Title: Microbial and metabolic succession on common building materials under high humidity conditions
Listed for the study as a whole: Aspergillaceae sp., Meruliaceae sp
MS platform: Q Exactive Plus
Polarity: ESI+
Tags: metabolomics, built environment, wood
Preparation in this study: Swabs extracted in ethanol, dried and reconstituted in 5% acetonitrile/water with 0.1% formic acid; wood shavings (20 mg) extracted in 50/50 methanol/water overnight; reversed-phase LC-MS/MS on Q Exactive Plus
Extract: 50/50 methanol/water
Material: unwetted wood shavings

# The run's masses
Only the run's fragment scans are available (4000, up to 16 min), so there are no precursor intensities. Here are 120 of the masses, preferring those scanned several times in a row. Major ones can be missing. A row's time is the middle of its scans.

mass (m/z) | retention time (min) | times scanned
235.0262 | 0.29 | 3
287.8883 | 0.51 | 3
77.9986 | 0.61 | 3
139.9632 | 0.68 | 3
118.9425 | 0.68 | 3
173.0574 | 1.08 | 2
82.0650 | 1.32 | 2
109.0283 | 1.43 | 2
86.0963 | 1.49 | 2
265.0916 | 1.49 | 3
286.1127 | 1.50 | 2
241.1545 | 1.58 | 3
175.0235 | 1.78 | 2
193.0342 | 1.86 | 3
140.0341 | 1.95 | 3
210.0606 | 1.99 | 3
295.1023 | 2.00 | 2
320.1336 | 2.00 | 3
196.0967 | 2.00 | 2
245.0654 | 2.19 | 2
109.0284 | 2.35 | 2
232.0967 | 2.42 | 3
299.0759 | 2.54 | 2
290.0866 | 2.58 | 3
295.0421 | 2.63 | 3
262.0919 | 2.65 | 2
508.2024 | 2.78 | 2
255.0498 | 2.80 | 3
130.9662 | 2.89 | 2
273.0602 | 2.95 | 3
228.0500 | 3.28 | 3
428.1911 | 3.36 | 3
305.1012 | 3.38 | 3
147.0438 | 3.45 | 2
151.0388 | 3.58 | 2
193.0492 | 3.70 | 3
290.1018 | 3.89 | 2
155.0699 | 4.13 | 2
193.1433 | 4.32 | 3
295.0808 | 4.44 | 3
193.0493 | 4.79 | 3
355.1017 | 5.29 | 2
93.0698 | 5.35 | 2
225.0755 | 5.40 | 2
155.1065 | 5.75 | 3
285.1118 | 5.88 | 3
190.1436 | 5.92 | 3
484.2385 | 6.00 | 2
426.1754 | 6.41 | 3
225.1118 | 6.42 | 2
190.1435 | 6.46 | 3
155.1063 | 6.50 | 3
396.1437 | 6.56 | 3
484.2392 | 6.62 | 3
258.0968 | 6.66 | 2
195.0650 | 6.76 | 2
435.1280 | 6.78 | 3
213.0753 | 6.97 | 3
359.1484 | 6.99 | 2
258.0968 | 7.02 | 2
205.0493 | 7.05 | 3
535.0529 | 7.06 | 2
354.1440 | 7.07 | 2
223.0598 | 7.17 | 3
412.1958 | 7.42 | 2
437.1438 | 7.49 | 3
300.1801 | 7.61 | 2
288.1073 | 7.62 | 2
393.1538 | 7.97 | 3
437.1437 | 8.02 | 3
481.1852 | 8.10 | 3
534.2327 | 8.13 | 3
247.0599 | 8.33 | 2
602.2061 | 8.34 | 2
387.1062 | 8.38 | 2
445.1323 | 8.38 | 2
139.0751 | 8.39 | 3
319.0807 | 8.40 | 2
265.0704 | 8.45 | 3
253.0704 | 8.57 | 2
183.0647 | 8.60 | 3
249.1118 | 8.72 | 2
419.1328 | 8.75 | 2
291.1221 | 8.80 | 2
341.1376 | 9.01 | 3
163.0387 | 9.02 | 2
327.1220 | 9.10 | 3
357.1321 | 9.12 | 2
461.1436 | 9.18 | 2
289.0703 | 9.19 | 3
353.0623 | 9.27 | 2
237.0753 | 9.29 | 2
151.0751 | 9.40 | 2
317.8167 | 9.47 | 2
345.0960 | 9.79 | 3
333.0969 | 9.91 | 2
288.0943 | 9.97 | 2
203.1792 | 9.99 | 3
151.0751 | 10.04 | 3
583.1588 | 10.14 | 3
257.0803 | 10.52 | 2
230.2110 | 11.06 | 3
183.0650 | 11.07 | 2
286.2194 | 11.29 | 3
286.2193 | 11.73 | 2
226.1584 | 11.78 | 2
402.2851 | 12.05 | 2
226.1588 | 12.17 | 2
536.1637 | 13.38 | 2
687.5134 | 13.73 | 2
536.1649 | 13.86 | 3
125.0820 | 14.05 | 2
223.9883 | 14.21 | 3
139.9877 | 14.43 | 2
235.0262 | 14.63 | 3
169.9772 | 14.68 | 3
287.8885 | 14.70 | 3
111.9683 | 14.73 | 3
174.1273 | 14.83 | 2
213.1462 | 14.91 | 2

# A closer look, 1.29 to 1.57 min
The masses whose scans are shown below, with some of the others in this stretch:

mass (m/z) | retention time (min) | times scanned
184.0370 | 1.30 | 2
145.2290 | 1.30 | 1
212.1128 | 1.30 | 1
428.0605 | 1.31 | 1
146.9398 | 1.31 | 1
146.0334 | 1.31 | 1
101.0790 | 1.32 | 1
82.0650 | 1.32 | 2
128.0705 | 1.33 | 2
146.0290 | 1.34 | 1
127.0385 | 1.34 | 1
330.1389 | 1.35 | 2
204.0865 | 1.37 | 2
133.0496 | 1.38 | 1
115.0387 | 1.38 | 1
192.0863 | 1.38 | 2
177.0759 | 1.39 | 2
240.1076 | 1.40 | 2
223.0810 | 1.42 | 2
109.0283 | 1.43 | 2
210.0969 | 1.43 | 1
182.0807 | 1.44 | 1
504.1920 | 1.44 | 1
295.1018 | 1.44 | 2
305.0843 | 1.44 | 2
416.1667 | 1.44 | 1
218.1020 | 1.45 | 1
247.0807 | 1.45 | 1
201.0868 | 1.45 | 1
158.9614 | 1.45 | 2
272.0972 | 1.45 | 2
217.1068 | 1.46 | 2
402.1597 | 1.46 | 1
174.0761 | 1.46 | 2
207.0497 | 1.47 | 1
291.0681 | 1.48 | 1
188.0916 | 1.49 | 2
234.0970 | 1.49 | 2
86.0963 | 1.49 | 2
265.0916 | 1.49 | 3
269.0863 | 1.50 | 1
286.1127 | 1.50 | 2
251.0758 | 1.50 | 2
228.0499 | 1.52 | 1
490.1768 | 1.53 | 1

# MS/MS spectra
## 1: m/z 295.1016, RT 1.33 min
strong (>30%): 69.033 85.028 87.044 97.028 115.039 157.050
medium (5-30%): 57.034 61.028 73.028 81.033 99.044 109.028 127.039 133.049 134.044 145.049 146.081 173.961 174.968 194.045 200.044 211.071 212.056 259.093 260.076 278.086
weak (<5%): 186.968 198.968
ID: Ion formula C11H19O9+; adduct and structure open.
Annotated peaks: m/z 57.034 C3H5O+; m/z 61.028 C2H5O2+; m/z 69.033 C4H5O+; m/z 73.028 C3H5O2+; m/z 81.033 C5H5O+; m/z 85.028 C4H5O2+; m/z 87.044 C4H7O2+; m/z 97.028 C5H5O2+; m/z 99.044 C5H7O2+; m/z 109.028 C6H5O2+; m/z 115.039 C5H7O3+; m/z 127.039 C6H7O3+; m/z 133.049 C5H9O4+; m/z 145.049 C6H9O4+; m/z 157.050 C7H9O4+

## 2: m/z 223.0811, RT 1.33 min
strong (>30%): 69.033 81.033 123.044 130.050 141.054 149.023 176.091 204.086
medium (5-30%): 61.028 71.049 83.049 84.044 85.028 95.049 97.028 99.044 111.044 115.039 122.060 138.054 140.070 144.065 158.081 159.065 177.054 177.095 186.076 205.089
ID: C8H15O7+; most likely C8H14O7 as [M+H]+. No structure assigned.

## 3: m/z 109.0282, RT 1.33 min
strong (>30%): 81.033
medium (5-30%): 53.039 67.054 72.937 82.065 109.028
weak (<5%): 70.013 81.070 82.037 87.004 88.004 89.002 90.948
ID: Ion formula C6H5O2+; adduct and structure open. Possibly formed in the source.
Annotated peaks: m/z 53.039 C4H5+ (loss of C2O2); m/z 81.033 C5H5O+ (loss of CO); m/z 109.028 C6H5O2+ precursor

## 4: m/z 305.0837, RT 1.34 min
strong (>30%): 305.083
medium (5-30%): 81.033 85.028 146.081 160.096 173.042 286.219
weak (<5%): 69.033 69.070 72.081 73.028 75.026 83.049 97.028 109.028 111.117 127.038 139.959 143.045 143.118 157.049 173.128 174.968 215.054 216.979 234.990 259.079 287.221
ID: Best ion formula, uncertain: C10H18NaO9+. This ion alone may not settle the call.

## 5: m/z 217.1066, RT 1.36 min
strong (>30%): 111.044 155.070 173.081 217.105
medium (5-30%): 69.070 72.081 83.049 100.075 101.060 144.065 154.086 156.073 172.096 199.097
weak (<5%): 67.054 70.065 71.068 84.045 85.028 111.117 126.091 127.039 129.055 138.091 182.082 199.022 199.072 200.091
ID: Tentatively Lactone G (AA-DEG), O=C1CCCCC(=O)OCCOCCO1 or a related isomer (C10H16O5, [M+H]+).
Chance of each structure: Lactone G (AA-DEG), O=C1CCCCC(=O)OCCOCCO1 as [M+H]+ 32%; bis(2-hydroxyethyl) hexanedioate, O=C(CCCCC(=O)OCCO)OCCO as [M+H-H2O]+ 7%; 6-[2-(2-hydroxyethoxy)ethoxy]-6-oxohexanoic acid, O=C(O)CCCCC(=O)OCCOCCO as [M+H-H2O]+ 6%; not listed 55%
Annotated peaks: m/z 69.070 C5H9+; m/z 83.049 C5H7O+; m/z 101.060 C5H9O2+; m/z 111.044 C6H7O2+; m/z 111.117 C8H15+; m/z 129.055 C6H9O3+ (loss of C4H8O2); m/z 155.070 C8H11O3+ (loss of C2H6O2); m/z 173.081 C8H13O4+ (loss of C2H4O); m/z 199.097 C10H15O4+ (loss of H2O); m/z 217.105 C10H17O5+ precursor

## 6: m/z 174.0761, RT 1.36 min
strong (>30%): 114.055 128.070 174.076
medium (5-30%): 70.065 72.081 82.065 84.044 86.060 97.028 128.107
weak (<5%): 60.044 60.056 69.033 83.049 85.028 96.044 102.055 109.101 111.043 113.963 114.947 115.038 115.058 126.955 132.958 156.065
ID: Level 3: related to the [M+H]+ ion of N-acetyl-dl-glutamic acid, CC(=O)NC(CCC(=O)O)C(=O)O, with -O (-15.9949 Da). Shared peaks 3, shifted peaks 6. So [M+H]+ of C7H11NO4. The formula is firmer than the structure.
Annotated peaks: m/z 70.065 C4H8N+; m/z 72.081 C4H10N+; m/z 83.049 C5H7O+ (loss of C2H5NO3); m/z 84.044 C4H6NO+ (loss of C3H6O3); m/z 86.060 C4H8NO+ (loss of C3H4O3); m/z 102.055 C4H8NO2+ (loss of C3H4O2); m/z 114.055 C5H8NO2+ (loss of C2H4O2); m/z 128.070 C6H10NO2+ (loss of CH2O2); m/z 156.065 C7H10NO3+ (loss of H2O); m/z 174.076 C7H12NO4+ precursor

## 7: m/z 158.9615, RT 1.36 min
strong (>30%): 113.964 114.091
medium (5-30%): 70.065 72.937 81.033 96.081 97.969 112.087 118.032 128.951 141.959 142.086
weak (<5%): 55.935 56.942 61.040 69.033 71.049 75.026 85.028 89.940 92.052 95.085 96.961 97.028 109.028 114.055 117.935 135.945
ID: Reads as salt cluster ion. This scan alone may not settle the call.

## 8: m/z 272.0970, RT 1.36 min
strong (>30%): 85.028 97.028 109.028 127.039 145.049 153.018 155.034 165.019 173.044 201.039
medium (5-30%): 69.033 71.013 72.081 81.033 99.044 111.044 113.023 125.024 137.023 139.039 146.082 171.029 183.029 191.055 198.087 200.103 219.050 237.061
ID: C8H18NO9+; most likely C8H14O9 as [M+NH4]+. No structure assigned.
Annotated peaks: m/z 69.033 C4H5O+; m/z 71.013 C3H3O2+; m/z 81.033 C5H5O+; m/z 85.028 C4H5O2+; m/z 97.028 C5H5O2+; m/z 99.044 C5H7O2+; m/z 109.028 C6H5O2+; m/z 111.044 C6H7O2+; m/z 113.023 C5H5O3+; m/z 125.024 C6H5O3+; m/z 127.039 C6H7O3+; m/z 137.023 C7H5O3+; m/z 139.039 C7H7O3+; m/z 145.049 C6H9O4+; m/z 153.018 C7H5O4+; m/z 155.034 C7H7O4+; m/z 171.029 C7H7O5+; m/z 173.044 C7H9O5+; m/z 183.029 C8H7O5+; m/z 191.055 C7H11O6+; m/z 201.039 C8H9O6+; m/z 219.050 C8H11O7+ (loss of 2 H2O + NH3); m/z 237.061 C8H13O8+ (loss of H2O + NH3)

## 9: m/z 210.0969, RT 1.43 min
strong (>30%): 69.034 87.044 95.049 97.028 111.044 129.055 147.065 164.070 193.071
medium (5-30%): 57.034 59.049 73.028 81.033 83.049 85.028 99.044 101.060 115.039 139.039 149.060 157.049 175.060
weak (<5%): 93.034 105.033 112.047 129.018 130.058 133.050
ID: Tentatively Quinic acid, O=C(O)C1(O)CC(O)C(O)C(O)C1 or a related isomer (C7H12O6, [M+NH4]+).
Chance of each structure for C7H12O6 [M+NH4]+: Quinic acid, O=C(O)C1(O)CC(O)C(O)C(O)C1 34%; 1,2,3,4-tetrahydroxycyclohexane-1-carboxylic acid, O=C(O)C1(O)CCC(O)C(O)C1O 4%; not listed 62%
Annotated peaks: m/z 57.034 C3H5O+; m/z 59.049 C3H7O+; m/z 69.034 C4H5O+; m/z 73.028 C3H5O2+; m/z 81.033 C5H5O+; m/z 83.049 C5H7O+; m/z 85.028 C4H5O2+; m/z 87.044 C4H7O2+; m/z 93.034 C6H5O+; m/z 95.049 C6H7O+; m/z 97.028 C5H5O2+; m/z 99.044 C5H7O2+; m/z 101.060 C5H9O2+; m/z 111.044 C6H7O2+; m/z 115.039 C5H7O3+; m/z 129.055 C6H9O3+; m/z 139.039 C7H7O3+; m/z 147.065 C6H11O4+ (loss of CH5NO2); m/z 157.049 C7H9O4+ (loss of 2 H2O + NH3); m/z 175.060 C7H11O5+ (loss of H2O + NH3); m/z 193.071 C7H13O6+ (loss of NH3)

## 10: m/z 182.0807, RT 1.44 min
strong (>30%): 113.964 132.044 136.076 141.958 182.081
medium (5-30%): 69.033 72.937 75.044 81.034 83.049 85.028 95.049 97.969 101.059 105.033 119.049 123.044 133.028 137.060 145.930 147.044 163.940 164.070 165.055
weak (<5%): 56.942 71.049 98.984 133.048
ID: Best ion formula, uncertain: C9H12NO3+.

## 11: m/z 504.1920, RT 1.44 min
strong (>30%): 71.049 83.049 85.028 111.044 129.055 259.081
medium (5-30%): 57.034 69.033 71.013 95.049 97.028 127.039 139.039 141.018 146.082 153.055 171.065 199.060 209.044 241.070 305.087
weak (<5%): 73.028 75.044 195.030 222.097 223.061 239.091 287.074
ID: C18H34NO15+; most likely C18H30O15 as [M+NH4]+. No structure assigned. Likely class: Organooxygen compounds.
Annotated peaks: m/z 57.034 C3H5O+; m/z 69.033 C4H5O+; m/z 71.013 C3H3O2+; m/z 71.049 C4H7O+; m/z 73.028 C3H5O2+; m/z 83.049 C5H7O+; m/z 85.028 C4H5O2+; m/z 95.049 C6H7O+; m/z 97.028 C5H5O2+; m/z 111.044 C6H7O2+; m/z 127.039 C6H7O3+; m/z 129.055 C6H9O3+; m/z 139.039 C7H7O3+; m/z 141.018 C6H5O4+; m/z 153.055 C8H9O3+; m/z 171.065 C8H11O4+; m/z 199.060 C9H11O5+; m/z 209.044 C10H9O5+; m/z 222.097 C8H16NO6+; m/z 241.070 C11H13O6+; m/z 259.081 C11H15O7+

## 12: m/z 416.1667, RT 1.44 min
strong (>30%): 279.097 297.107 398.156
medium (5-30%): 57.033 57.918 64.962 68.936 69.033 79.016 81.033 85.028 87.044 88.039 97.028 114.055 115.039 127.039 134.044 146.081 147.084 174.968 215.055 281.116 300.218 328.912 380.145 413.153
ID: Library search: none. Candidate ion formulas, none certain: C18H30N3O4S2+, score 0.56; C17H26N3O9+, score 0.24. Top candidate: [M+H]+ of C18H29N3O4S2. If C18H30N3O4S2+: assigned product ions: 398.156 C18H28N3O3S2+, 380.145 C18H26N3O2S2+, 297.107 C17H17N2OS+, 279.097 C14H19N2S2+, 215.055 C10H15OS2+, 147.084 C7H15OS+, 146.081 C6H12NO3+, 134.044 C4H8NO4+, 127.039 C6H7O3+, 115.039 C5H7O3+, 114.055 C5H8NO2+, 97.028 C5H5O2+, 88.039 C3H6NO2+, 87.044 C4H7O2+, 85.028 C4H5O2+, 81.033 C5H5O+, 69.033 C4H5O+, 57.033 C3H5O+. Neutral losses: H2O to 398.156, 2 H2O to 380.145.

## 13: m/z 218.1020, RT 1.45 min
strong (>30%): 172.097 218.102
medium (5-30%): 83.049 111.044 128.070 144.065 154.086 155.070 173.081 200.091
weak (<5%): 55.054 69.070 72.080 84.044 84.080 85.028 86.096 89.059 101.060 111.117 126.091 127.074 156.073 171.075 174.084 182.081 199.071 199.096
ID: C9H16NO5+; most likely C9H15NO5 as [M+H]+. No structure assigned. Likely class: Carboxylic acids and derivatives.
Annotated peaks: m/z 72.080 C4H10N+; m/z 83.049 C5H7O+; m/z 84.044 C4H6NO+; m/z 86.096 C5H12N+; m/z 101.060 C5H9O2+; m/z 111.044 C6H7O2+; m/z 126.091 C7H12NO+ (loss of C2H4O4); m/z 128.070 C6H10NO2+ (loss of C3H6O3); m/z 144.065 C6H10NO3+ (loss of C3H6O2); m/z 154.086 C8H12NO2+ (loss of CH2O2 + H2O); m/z 155.070 C8H11O3+ (loss of CH5NO2); m/z 172.097 C8H14NO3+ (loss of CH2O2); m/z 173.081 C8H13O4+ (loss of CH3NO); m/z 182.081 C9H12NO3+ (loss of 2 H2O); m/z 200.091 C9H14NO4+ (loss of H2O); m/z 218.102 C9H16NO5+ precursor

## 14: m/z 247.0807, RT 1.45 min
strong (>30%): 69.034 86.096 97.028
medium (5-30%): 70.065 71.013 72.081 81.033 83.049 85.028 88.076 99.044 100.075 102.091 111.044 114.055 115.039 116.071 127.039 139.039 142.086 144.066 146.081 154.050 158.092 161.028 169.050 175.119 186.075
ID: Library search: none. No formula scored well. By mass alone: 154.050 C7H8NO3+, 144.066 C6H10NO3+, 139.039 C7H7O3+, 127.039 C6H7O3+, 116.071 C5H10NO2+, 115.039 C5H7O3+, 114.055 C5H8NO2+, 111.044 C6H7O2+, 100.075 C5H10NO+, 97.028 C5H5O2+, 88.076 C4H10NO+, 85.028 C4H5O2+, 72.081 C4H10N+, 71.013 C3H3O2+, 70.065 C4H8N+, 69.034 C4H5O+.

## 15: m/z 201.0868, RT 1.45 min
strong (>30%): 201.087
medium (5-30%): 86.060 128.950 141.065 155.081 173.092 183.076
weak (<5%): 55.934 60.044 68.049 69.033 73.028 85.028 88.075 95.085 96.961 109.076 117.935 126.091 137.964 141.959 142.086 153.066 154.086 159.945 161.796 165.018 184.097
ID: C8H13N2O4+; most likely C8H12N2O4 as [M+H]+. No structure assigned. Likely class: Carboxylic acids and derivatives.
Chance of each structure for C8H12N2O4 [M+H]+: O=C1C(CO)N=C(O)C2CC(O)CN12 47%; O=C1NC(CO)C(=O)N2CCOCC12 5%; O=C1NC(CO)C(=O)N2CCC(O)C12 (in silico) 4%; not listed 44%
Annotated peaks: m/z 60.044 C2H6NO+; m/z 68.049 C4H6N+; m/z 85.028 C4H5O2+; m/z 86.060 C4H8NO+; m/z 109.076 C6H9N2+ (loss of C2H4O4); m/z 126.091 C7H12NO+ (loss of CHNO3); m/z 141.065 C6H9N2O2+ (loss of C2H4O2); m/z 153.066 C7H9N2O2+ (loss of CH4O2); m/z 155.081 C7H11N2O2+ (loss of CH2O2); m/z 173.092 C7H13N2O3+ (loss of CO); m/z 183.076 C8H11N2O3+ (loss of H2O); m/z 201.087 C8H13N2O4+ precursor

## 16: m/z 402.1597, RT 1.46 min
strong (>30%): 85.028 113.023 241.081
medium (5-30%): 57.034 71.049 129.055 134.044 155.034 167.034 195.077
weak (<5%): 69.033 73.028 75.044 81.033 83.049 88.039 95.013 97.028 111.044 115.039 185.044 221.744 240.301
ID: C14H28NO12+; most likely C14H24O12 as [M+NH4]+. No structure assigned.
Annotated peaks: m/z 57.034 C3H5O+; m/z 69.033 C4H5O+; m/z 71.049 C4H7O+; m/z 81.033 C5H5O+; m/z 83.049 C5H7O+; m/z 85.028 C4H5O2+; m/z 97.028 C5H5O2+; m/z 113.023 C5H5O3+; m/z 129.055 C6H9O3+; m/z 155.034 C7H7O4+; m/z 167.034 C8H7O4+; m/z 185.044 C8H9O5+

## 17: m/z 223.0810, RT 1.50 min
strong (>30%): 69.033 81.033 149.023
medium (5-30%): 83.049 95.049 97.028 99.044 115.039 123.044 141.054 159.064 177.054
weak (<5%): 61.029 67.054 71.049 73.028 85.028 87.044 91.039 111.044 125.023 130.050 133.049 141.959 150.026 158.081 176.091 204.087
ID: C8H15O7+; most likely C8H14O7 as [M+H]+. No structure assigned.
Annotated peaks: m/z 61.029 C2H5O2+; m/z 69.033 C4H5O+; m/z 81.033 C5H5O+; m/z 83.049 C5H7O+; m/z 85.028 C4H5O2+; m/z 95.049 C6H7O+; m/z 97.028 C5H5O2+; m/z 99.044 C5H7O2+; m/z 115.039 C5H7O3+; m/z 123.044 C7H7O2+; m/z 141.054 C7H9O3+; m/z 159.064 C7H11O4+ (loss of CH2O2 + H2O)

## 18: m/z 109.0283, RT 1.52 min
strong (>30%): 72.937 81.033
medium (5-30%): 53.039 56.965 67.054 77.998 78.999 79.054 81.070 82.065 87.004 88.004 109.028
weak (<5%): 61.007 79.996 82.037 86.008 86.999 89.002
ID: Ion formula C6H5O2+; adduct and structure open.
Chance of each structure: 1,4-benzoquinone, O=C1C=CC(=O)C=C1 as [M+H]+ 42%; 1,2-Benzoquinone, O=C1C=CC=CC1=O as [M+H]+ 16%; Pyrogallol, Oc1cccc(O)c1O as [M+H-H2O]+ 4%; Hydroxyquinol, Oc1ccc(O)c(O)c1 as [M+H-H2O]+ 4%; not listed 34%
Annotated peaks: m/z 53.039 C4H5+ (loss of C2O2); m/z 81.033 C5H5O+ (loss of CO); m/z 109.028 C6H5O2+ precursor

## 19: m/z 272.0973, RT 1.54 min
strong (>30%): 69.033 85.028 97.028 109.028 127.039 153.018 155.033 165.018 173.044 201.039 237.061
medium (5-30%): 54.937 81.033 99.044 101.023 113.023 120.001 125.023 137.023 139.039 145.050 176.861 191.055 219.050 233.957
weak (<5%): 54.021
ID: C8H18NO9+; most likely C8H14O9 as [M+NH4]+. No structure assigned.
Annotated peaks: m/z 69.033 C4H5O+; m/z 81.033 C5H5O+; m/z 85.028 C4H5O2+; m/z 97.028 C5H5O2+; m/z 99.044 C5H7O2+; m/z 101.023 C4H5O3+; m/z 109.028 C6H5O2+; m/z 113.023 C5H5O3+; m/z 125.023 C6H5O3+; m/z 127.039 C6H7O3+; m/z 137.023 C7H5O3+; m/z 139.039 C7H7O3+; m/z 145.050 C6H9O4+; m/z 153.018 C7H5O4+; m/z 155.033 C7H7O4+; m/z 173.044 C7H9O5+; m/z 191.055 C7H11O6+; m/z 201.039 C8H9O6+; m/z 219.050 C8H11O7+ (loss of 2 H2O + NH3); m/z 237.061 C8H13O8+ (loss of H2O + NH3)

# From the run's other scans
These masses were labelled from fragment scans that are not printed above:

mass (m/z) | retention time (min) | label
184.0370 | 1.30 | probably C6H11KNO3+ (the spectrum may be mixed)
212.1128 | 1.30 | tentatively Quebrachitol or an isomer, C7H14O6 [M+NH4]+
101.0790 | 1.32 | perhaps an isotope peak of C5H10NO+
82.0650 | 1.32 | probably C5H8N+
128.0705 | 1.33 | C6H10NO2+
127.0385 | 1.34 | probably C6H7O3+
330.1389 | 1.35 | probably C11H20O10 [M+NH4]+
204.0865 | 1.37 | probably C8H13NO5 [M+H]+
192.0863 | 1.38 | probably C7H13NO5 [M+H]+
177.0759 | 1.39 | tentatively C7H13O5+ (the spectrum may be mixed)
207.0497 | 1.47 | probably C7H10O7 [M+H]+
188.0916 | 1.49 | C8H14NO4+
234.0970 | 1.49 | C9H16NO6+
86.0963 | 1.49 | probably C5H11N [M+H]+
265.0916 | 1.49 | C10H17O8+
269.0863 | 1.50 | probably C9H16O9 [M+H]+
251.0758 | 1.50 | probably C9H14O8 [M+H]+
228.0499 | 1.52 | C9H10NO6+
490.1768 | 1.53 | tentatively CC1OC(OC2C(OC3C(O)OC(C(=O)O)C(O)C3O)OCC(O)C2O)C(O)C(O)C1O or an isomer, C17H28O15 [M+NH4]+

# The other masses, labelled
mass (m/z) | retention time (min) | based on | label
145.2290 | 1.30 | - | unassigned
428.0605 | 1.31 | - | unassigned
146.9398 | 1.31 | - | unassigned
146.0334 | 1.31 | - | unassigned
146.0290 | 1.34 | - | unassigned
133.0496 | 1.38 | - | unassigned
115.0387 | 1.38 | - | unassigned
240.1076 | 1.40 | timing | probably [M+NH4]+ of the molecule that gives 223.0810 (C8H14O7)
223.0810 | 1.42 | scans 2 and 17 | probably C8H14O7 [M+H]+
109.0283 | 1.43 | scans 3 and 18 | C6H5O2+
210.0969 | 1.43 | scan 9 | tentatively Quinic acid or an isomer, C7H12O6 [M+NH4]+
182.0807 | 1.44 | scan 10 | tentatively C9H12NO3+
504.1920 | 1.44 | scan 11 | probably C18H30O15 [M+NH4]+
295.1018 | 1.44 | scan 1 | C11H19O9+
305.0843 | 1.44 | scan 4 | tentatively C10H18NaO9+
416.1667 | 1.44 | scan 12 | unassigned
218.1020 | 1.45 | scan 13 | probably C9H15NO5 [M+H]+
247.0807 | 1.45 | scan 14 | unassigned
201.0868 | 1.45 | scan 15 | probably C8H12N2O4 [M+H]+
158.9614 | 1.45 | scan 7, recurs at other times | probably a salt cluster ion (perhaps background, or a peak's tail)
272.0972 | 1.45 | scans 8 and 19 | probably C8H14O9 [M+NH4]+
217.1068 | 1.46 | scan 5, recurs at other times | tentatively Lactone G (AA-DEG) or an isomer, C10H16O5 [M+H]+, usually a lab contaminant (perhaps background, or a peak's tail)
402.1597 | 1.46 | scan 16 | probably C14H24O12 [M+NH4]+
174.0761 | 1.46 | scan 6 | probably C7H11NO4 [M+H]+
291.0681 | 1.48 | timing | probably [M+Na]+ of the molecule that gives 269.0863 (C9H16O9)
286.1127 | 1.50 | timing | probably [M+NH4]+ of the molecule that gives 269.0863 (C9H16O9)

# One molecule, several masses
- At 1.42 min, 2 masses probably come from one molecule, C8H14O7: 223.0810 [M+H]+ and 240.1076 [M+NH4]+.
- At 1.50 min, 3 masses probably come from one molecule, C9H16O9: 269.0863 [M+H]+, 291.0681 [M+Na]+ and 286.1127 [M+NH4]+.